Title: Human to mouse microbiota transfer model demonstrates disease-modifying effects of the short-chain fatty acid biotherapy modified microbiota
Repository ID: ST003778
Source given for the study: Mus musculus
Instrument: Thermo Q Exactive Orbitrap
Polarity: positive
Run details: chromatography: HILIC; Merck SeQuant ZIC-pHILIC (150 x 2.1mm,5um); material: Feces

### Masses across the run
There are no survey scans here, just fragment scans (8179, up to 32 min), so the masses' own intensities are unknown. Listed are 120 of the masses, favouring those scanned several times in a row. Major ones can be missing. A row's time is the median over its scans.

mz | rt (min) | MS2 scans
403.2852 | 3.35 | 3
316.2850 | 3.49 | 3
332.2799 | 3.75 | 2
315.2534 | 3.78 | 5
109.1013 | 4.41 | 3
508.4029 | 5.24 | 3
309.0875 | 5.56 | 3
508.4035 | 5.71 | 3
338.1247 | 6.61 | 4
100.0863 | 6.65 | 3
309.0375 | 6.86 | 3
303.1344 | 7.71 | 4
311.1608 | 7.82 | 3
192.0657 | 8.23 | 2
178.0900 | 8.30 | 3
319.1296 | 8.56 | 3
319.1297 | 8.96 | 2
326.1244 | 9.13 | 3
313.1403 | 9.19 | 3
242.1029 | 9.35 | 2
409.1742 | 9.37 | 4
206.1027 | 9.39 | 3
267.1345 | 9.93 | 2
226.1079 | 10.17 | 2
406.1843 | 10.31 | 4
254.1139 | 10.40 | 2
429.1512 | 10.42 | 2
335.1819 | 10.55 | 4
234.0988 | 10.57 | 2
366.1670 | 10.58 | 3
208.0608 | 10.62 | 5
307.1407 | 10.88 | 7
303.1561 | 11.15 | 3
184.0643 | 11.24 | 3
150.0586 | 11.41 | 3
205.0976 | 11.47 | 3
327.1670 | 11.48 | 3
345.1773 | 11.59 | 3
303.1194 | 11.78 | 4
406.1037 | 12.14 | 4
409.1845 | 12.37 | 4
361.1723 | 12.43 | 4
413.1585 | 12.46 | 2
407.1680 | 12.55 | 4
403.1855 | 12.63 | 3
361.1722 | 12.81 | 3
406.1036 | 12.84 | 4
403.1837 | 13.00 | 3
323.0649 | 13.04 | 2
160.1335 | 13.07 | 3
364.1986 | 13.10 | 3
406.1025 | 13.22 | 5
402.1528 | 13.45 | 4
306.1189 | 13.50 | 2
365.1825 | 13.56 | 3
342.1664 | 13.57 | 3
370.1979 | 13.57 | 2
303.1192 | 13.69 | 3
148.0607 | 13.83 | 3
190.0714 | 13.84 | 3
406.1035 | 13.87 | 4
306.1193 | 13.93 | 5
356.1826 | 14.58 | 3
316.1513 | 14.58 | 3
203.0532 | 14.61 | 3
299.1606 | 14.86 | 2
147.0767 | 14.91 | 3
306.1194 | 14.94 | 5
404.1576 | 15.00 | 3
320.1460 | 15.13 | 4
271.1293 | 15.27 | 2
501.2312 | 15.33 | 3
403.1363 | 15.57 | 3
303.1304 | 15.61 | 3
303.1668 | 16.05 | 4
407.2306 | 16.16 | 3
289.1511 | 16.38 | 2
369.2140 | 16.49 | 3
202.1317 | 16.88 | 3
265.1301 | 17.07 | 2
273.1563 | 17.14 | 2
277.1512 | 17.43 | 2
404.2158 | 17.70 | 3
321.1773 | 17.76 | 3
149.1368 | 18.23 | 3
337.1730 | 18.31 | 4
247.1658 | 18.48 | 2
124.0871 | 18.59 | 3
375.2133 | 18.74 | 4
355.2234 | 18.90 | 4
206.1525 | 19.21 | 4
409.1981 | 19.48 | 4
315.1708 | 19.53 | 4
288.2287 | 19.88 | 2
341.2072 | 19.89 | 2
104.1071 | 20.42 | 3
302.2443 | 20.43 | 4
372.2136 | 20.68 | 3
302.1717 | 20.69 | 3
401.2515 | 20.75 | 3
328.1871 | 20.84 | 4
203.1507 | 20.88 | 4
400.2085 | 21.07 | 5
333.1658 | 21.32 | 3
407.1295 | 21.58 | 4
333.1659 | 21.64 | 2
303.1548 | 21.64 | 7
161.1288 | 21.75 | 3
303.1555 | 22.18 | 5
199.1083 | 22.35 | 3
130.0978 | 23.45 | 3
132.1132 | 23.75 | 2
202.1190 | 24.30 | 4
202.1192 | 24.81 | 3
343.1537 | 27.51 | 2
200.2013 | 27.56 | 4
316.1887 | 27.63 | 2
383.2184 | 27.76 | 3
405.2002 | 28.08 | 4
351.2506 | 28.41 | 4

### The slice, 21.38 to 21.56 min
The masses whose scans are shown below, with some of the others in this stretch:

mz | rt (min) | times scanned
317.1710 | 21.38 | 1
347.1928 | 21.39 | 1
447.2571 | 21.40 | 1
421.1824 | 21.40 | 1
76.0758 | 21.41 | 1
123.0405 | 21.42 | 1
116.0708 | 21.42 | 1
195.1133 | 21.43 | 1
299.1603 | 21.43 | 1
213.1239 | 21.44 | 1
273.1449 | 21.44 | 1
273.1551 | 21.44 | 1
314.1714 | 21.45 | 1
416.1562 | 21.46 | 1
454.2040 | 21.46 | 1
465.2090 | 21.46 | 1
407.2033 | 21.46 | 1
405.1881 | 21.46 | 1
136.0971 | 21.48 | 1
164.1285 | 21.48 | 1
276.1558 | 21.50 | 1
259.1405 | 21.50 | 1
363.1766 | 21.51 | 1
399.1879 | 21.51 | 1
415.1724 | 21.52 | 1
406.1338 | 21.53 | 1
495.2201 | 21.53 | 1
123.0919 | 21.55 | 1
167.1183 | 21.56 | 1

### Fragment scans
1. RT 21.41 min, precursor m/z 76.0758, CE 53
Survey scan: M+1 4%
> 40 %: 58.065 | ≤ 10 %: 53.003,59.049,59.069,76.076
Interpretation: Likely formula C3H9NO ([M+H]+, ion C3H10NO+). (p = 0.98).
Peak formulas, by exact mass:
58.065: C3H8N+
76.076: C3H10NO+ (precursor)
Candidates for C3H9NO [M+H]+, with the chance of each:
1-Amino-2-propanol, CC(O)CN: 39%
3-Amino-1-propanol, NCCCO: 10%
Alaninol, CC(N)CO: 5%
none of these: 46%

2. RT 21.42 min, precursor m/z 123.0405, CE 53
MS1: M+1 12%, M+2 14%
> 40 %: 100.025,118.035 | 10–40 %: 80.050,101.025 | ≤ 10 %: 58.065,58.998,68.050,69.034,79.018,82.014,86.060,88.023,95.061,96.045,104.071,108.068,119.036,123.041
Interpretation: Probably not a sample metabolite as such: magnesium adduct ion, MgC4H7N2O+. (p = 0.90)

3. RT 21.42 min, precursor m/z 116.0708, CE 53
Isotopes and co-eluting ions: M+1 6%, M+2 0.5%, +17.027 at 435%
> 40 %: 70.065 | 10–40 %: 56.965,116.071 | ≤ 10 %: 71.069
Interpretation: [M+H]+ of C5H9NO2: Proline, O=C(O)C1CCCN1. (p = 0.91).
Peak formulas, by exact mass:
70.065: C4H8N+ pyrrolinium (proline/pyrrolidine immonium)
116.071: C5H10NO2+ (precursor)
Candidates for C5H9NO2 [M+H]+, with the chance of each:
Proline, O=C(O)C1CCCN1: 91%
none of these: 9%

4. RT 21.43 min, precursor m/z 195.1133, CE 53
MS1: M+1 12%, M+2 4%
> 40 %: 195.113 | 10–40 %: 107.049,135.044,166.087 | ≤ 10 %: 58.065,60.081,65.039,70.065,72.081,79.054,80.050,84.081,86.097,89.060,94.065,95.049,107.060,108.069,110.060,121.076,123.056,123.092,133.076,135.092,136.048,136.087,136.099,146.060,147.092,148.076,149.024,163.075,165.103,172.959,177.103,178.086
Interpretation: Ion formula C10H15N2O2+; adduct and structure open. (p = 0.92).
Peak formulas, by exact mass:
58.065: C3H8N+
60.081: C3H10N+
65.039: C5H5+
70.065: C4H8N+
72.081: C4H10N+
79.054: C6H7+
80.050: C5H6N+
84.081: C5H10N+
86.097: C5H12N+
94.065: C6H8N+
95.049: C6H7O+
107.049: C7H7O+
107.060: C6H7N2+
110.060: C6H8NO+
121.076: C7H9N2+
123.056: C6H7N2O+
123.092: C7H11N2+
133.076: C8H9N2+
135.044: C8H7O2+
135.092: C8H11N2+
136.099: C8H12N2+•
146.060: C9H8NO+
147.092: C9H11N2+
148.076: C9H10NO+
165.103: C9H13N2O+
166.087: C9H12NO2+
177.103: C10H13N2O+
195.113: C10H15N2O2+ (precursor)

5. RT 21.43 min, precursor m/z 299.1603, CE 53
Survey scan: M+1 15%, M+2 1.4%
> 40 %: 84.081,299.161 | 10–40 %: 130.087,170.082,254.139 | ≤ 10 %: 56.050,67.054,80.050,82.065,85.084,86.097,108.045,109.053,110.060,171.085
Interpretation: Ion formula C14H23N2O5+; adduct and structure open. (p = 0.98). Class: Carboxylic acids and derivatives.
Peak formulas, by exact mass:
56.050: C3H6N+
67.054: C5H7+
84.081: C5H10N+
108.045: C6H6NO+
110.060: C6H8NO+
130.087: C6H12NO2+
170.082: C8H12NO3+
254.139: C13H20NO4+
299.161: C14H23N2O5+ (precursor)

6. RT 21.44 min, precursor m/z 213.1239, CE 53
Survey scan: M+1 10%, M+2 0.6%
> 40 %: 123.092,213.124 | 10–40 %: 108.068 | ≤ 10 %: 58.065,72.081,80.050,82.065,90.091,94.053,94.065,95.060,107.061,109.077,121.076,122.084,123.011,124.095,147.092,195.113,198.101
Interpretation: Ion formula C10H17N2O3+; adduct and structure open. (p = 0.99).
Peak formulas, by exact mass:
58.065: C3H8N+
72.081: C4H10N+
80.050: C5H6N+
90.091: C4H12NO+
107.061: C6H7N2+
108.068: C6H8N2+•
121.076: C7H9N2+
123.092: C7H11N2+
195.113: C10H15N2O2+
213.124: C10H17N2O3+ (precursor)

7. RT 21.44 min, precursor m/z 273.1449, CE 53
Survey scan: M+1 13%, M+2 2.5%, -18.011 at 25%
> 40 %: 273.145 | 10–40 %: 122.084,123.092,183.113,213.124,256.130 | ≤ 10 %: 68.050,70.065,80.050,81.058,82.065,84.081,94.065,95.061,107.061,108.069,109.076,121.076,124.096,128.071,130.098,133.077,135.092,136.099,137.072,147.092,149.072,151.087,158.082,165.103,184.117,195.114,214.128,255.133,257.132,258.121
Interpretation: Best ion formula, uncertain: C12H21N2O5+. (p = 0.59).
Peak formulas, by exact mass:
68.050: C4H6N+
70.065: C4H8N+
80.050: C5H6N+
82.065: C5H8N+
94.065: C6H8N+
95.061: C5H7N2+
107.061: C6H7N2+
108.069: C6H8N2+•
109.076: C6H9N2+
121.076: C7H9N2+
122.084: C7H10N2+•
123.092: C7H11N2+
135.092: C8H11N2+
137.072: C7H9N2O+
165.103: C9H13N2O+
183.113: C9H15N2O2+
213.124: C10H17N2O3+
273.145: C12H21N2O5+ (precursor)

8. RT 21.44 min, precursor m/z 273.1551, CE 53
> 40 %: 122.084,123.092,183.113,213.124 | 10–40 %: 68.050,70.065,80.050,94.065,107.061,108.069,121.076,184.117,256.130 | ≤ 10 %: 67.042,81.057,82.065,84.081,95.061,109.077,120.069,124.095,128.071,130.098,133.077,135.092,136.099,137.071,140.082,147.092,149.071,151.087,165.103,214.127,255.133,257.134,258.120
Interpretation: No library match. No formula scored well. Losses from the precursor: NH3 to 256.130. By mass alone: 135.092 C8H11N2+, 130.098 C5H12N3O+, 123.092 C7H11N2+, 121.076 C7H9N2+, 109.077 C6H9N2+, 107.061 C6H7N2+, 95.061 C5H7N2+, 94.065 C6H8N+, 82.065 C5H8N+, 80.050 C5H6N+, 70.065 C4H8N+, 68.050 C4H6N+. Commonly read as 70.065 (proline immonium), though other structures fit. The spectrum may be mixed.

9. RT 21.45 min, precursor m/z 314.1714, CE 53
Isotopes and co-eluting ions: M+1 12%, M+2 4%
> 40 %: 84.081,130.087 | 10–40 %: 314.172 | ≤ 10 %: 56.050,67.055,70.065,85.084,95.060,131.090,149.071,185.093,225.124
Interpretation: Best formula C14H23N3O5 as [M+H]+; not identified further.
Peak formulas, by exact mass:
56.050: C3H6N+
70.065: C4H8N+
84.081: C5H10N+
130.087: C6H12NO2+
185.093: C8H13N2O3+
314.172: C14H24N3O5+ (precursor)

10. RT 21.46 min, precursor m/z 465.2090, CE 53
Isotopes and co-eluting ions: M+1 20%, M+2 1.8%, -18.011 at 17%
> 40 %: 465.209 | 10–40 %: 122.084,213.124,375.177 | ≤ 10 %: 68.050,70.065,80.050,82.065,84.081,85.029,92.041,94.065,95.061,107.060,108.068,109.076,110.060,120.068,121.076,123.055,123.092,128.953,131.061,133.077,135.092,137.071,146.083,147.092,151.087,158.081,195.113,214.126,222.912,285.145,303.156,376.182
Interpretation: C19H33N2O11+ fits the precursor's mass; [M+H]+ of C19H32N2O11. Structure not assigned.
Peak formulas, by exact mass:
68.050: C4H6N+
70.065: C4H8N+
80.050: C5H6N+
82.065: C5H8N+
84.081: C5H10N+
85.029: C4H5O2+
94.065: C6H8N+
95.061: C5H7N2+
107.060: C6H7N2+
108.068: C6H8N2+•
109.076: C6H9N2+
110.060: C6H8NO+
121.076: C7H9N2+
122.084: C7H10N2+•
123.055: C6H7N2O+
123.092: C7H11N2+
131.061: C8H7N2+
133.077: C8H9N2+
135.092: C8H11N2+
137.071: C7H9N2O+
146.083: C9H10N2+•
147.092: C9H11N2+
151.087: C8H11N2O+
158.081: C7H12NO3+
195.113: C10H15N2O2+
213.124: C10H17N2O3+
285.145: C13H21N2O5+
303.156: C13H23N2O6+
375.177: C16H27N2O8+
465.209: C19H33N2O11+ (precursor)

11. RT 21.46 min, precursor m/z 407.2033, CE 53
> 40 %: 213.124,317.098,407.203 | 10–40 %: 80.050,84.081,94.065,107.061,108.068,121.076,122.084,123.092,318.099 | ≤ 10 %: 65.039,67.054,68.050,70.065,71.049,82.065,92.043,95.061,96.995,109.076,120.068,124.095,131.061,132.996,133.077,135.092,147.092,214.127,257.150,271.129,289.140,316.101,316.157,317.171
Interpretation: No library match. No formula scored well. By mass alone: 147.092 C9H11N2+, 135.092 C8H11N2+, 133.077 C8H9N2+, 131.061 C8H7N2+, 123.092 C7H11N2+, 121.076 C7H9N2+, 109.076 C6H9N2+, 107.061 C6H7N2+, 95.061 C5H7N2+, 94.065 C6H8N+, 84.081 C5H10N+, 82.065 C5H8N+, 80.050 C5H6N+, 71.049 C4H7O+, 70.065 C4H8N+, 68.050 C4H6N+, 67.054 C5H7+, 65.039 C5H5+. Commonly read as 84.081 (lysine or pipecolate immonium), though other structures fit. The spectrum may be mixed.

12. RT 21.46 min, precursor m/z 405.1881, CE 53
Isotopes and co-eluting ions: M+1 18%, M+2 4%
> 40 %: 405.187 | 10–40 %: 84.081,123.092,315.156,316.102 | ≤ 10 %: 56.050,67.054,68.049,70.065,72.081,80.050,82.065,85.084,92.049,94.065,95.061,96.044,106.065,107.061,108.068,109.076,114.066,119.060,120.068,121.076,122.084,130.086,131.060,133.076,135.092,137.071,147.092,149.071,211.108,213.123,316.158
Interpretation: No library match. No formula scored well. By mass alone: 147.092 C9H11N2+, 137.071 C7H9N2O+, 135.092 C8H11N2+, 133.076 C8H9N2+, 131.060 C8H7N2+, 130.086 C6H12NO2+, 123.092 C7H11N2+, 121.076 C7H9N2+, 119.060 C7H7N2+, 114.066 C4H8N3O+, 109.076 C6H9N2+, 107.061 C6H7N2+, 106.065 C7H8N+, 96.044 C5H6NO+, 95.061 C5H7N2+, 94.065 C6H8N+, 92.049 C6H6N+, 84.081 C5H10N+, 82.065 C5H8N+, 80.050 C5H6N+, 72.081 C4H10N+, 70.065 C4H8N+, 68.049 C4H6N+, 67.054 C5H7+, 56.050 C3H6N+. Commonly read as 84.081 (lysine or pipecolate immonium), 70.065 (proline immonium), though other structures fit.

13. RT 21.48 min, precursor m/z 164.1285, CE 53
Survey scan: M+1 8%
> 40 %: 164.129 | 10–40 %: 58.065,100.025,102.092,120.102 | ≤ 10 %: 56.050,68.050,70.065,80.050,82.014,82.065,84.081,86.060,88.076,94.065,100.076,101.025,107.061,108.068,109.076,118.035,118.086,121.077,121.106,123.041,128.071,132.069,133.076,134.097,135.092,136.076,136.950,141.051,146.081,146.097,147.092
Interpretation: Best ion formula, uncertain: C7H18NO3+.

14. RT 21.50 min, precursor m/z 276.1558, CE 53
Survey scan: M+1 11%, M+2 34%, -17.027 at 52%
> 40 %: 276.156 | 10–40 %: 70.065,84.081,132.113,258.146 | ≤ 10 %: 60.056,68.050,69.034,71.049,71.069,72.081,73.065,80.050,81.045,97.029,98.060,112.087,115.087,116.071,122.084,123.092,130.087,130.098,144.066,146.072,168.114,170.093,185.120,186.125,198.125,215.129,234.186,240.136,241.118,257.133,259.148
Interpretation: Best ion formula, uncertain: C11H22N3O5+. (p = 0.63).
Peak formulas, by exact mass:
68.050: C4H6N+
69.034: C4H5O+
70.065: C4H8N+
71.049: C4H7O+
72.081: C4H10N+
73.065: C4H9O+
80.050: C5H6N+
81.045: C4H5N2+
84.081: C5H10N+
97.029: C5H5O2+
98.060: C5H8NO+
112.087: C5H10N3+
115.087: C5H11N2O+
116.071: C5H10NO2+
122.084: C7H10N2+•
123.092: C7H11N2+
130.087: C6H12NO2+
130.098: C5H12N3O+
132.113: C5H14N3O+
144.066: C6H10NO3+
146.072: C8H8N3+
168.114: C8H14N3O+
170.093: C7H12N3O2+
186.125: C8H16N3O2+
241.118: C11H17N2O4+
258.146: C11H20N3O4+
276.156: C11H22N3O5+ (precursor)

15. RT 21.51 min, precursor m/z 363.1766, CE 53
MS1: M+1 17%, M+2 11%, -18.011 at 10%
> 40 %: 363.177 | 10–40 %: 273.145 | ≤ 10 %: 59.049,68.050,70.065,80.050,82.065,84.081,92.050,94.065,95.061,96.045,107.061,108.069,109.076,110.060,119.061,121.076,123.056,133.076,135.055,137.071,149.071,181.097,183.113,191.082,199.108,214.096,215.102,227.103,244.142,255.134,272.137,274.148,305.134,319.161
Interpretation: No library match. Candidate ion formulas, none certain: C15H27N2O8+ 0.59. If right, neutral C15H26N2O8, [M+H]+. Assuming C15H27N2O8+: fragment formulas: 273.145 C12H21N2O5+, 255.134 C12H19N2O4+, 227.103 C10H15N2O4+, 215.102 C9H15N2O4+, 199.108 C9H15N2O3+, 191.082 C10H11N2O2+, 183.113 C9H15N2O2+, 181.097 C9H13N2O2+, 149.071 C8H9N2O+, 137.071 C7H9N2O+, 135.055 C7H7N2O+, 133.076 C8H9N2+, 123.056 C6H7N2O+, 121.076 C7H9N2+, 119.061 C7H7N2+, 110.060 C6H8NO+, 109.076 C6H9N2+, 107.061 C6H7N2+, 96.045 C5H6NO+, 95.061 C5H7N2+, 94.065 C6H8N+, 92.050 C6H6N+, 84.081 C5H10N+, 82.065 C5H8N+, 80.050 C5H6N+, 70.065 C4H8N+, 68.050 C4H6N+, 59.049 C3H7O+. Losses from the precursor: C6H12O6 to 183.113.

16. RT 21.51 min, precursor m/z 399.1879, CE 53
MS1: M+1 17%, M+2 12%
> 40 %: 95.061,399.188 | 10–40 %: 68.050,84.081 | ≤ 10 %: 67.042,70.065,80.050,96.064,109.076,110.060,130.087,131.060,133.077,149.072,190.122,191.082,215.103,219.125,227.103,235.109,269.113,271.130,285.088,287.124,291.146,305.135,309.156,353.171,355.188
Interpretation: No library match. Candidate ion formulas, none certain: C17H27N4O7+ 0.49. By mass alone: 95.061 C5H7N2+, 84.081 C5H10N+, 68.050 C4H6N+. Commonly read as 84.081 (lysine or pipecolate immonium), though other structures fit.

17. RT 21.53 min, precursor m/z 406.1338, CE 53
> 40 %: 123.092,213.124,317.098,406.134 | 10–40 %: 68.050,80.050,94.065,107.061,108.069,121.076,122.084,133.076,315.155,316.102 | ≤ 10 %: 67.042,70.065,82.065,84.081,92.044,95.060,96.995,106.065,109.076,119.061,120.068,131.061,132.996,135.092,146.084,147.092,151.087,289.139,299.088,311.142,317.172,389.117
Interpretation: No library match. No formula scored well. By mass alone: 135.092 C8H11N2+, 133.076 C8H9N2+, 131.061 C8H7N2+, 123.092 C7H11N2+, 121.076 C7H9N2+, 109.076 C6H9N2+, 107.061 C6H7N2+, 95.060 C5H7N2+, 94.065 C6H8N+, 84.081 C5H10N+, 82.065 C5H8N+, 80.050 C5H6N+, 68.050 C4H6N+.

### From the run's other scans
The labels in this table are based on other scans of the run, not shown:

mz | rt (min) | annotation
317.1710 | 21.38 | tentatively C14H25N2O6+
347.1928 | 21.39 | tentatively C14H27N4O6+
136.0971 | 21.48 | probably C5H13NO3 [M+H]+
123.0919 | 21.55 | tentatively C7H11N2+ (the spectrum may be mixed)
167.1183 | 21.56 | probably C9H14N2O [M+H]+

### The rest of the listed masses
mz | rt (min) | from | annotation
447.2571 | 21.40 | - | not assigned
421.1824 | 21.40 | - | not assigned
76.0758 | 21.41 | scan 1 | probably C3H9NO [M+H]+
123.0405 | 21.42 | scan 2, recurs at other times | probably a magnesium adduct ion (perhaps background, or a peak's tail)
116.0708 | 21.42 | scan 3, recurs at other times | Proline, C5H9NO2 [M+H]+ (perhaps background, or a peak's tail)
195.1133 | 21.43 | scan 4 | C10H15N2O2+
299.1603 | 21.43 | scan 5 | C14H23N2O5+
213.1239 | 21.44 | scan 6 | C10H17N2O3+
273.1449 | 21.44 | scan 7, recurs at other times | tentatively C12H21N2O5+ (perhaps background, or a peak's tail)
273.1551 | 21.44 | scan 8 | not assigned
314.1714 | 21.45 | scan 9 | probably C14H23N3O5 [M+H]+
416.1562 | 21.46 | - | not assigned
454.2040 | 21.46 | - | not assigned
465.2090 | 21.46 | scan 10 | probably C19H32N2O11 [M+H]+
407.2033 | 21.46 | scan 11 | not assigned
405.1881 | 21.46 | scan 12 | not assigned
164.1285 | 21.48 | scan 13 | tentatively C7H18NO3+
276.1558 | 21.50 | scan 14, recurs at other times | tentatively C11H22N3O5+ (perhaps background, or a peak's tail)
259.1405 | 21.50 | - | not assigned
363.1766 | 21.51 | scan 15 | not assigned
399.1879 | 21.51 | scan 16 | not assigned
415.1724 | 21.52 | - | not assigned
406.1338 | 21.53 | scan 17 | not assigned
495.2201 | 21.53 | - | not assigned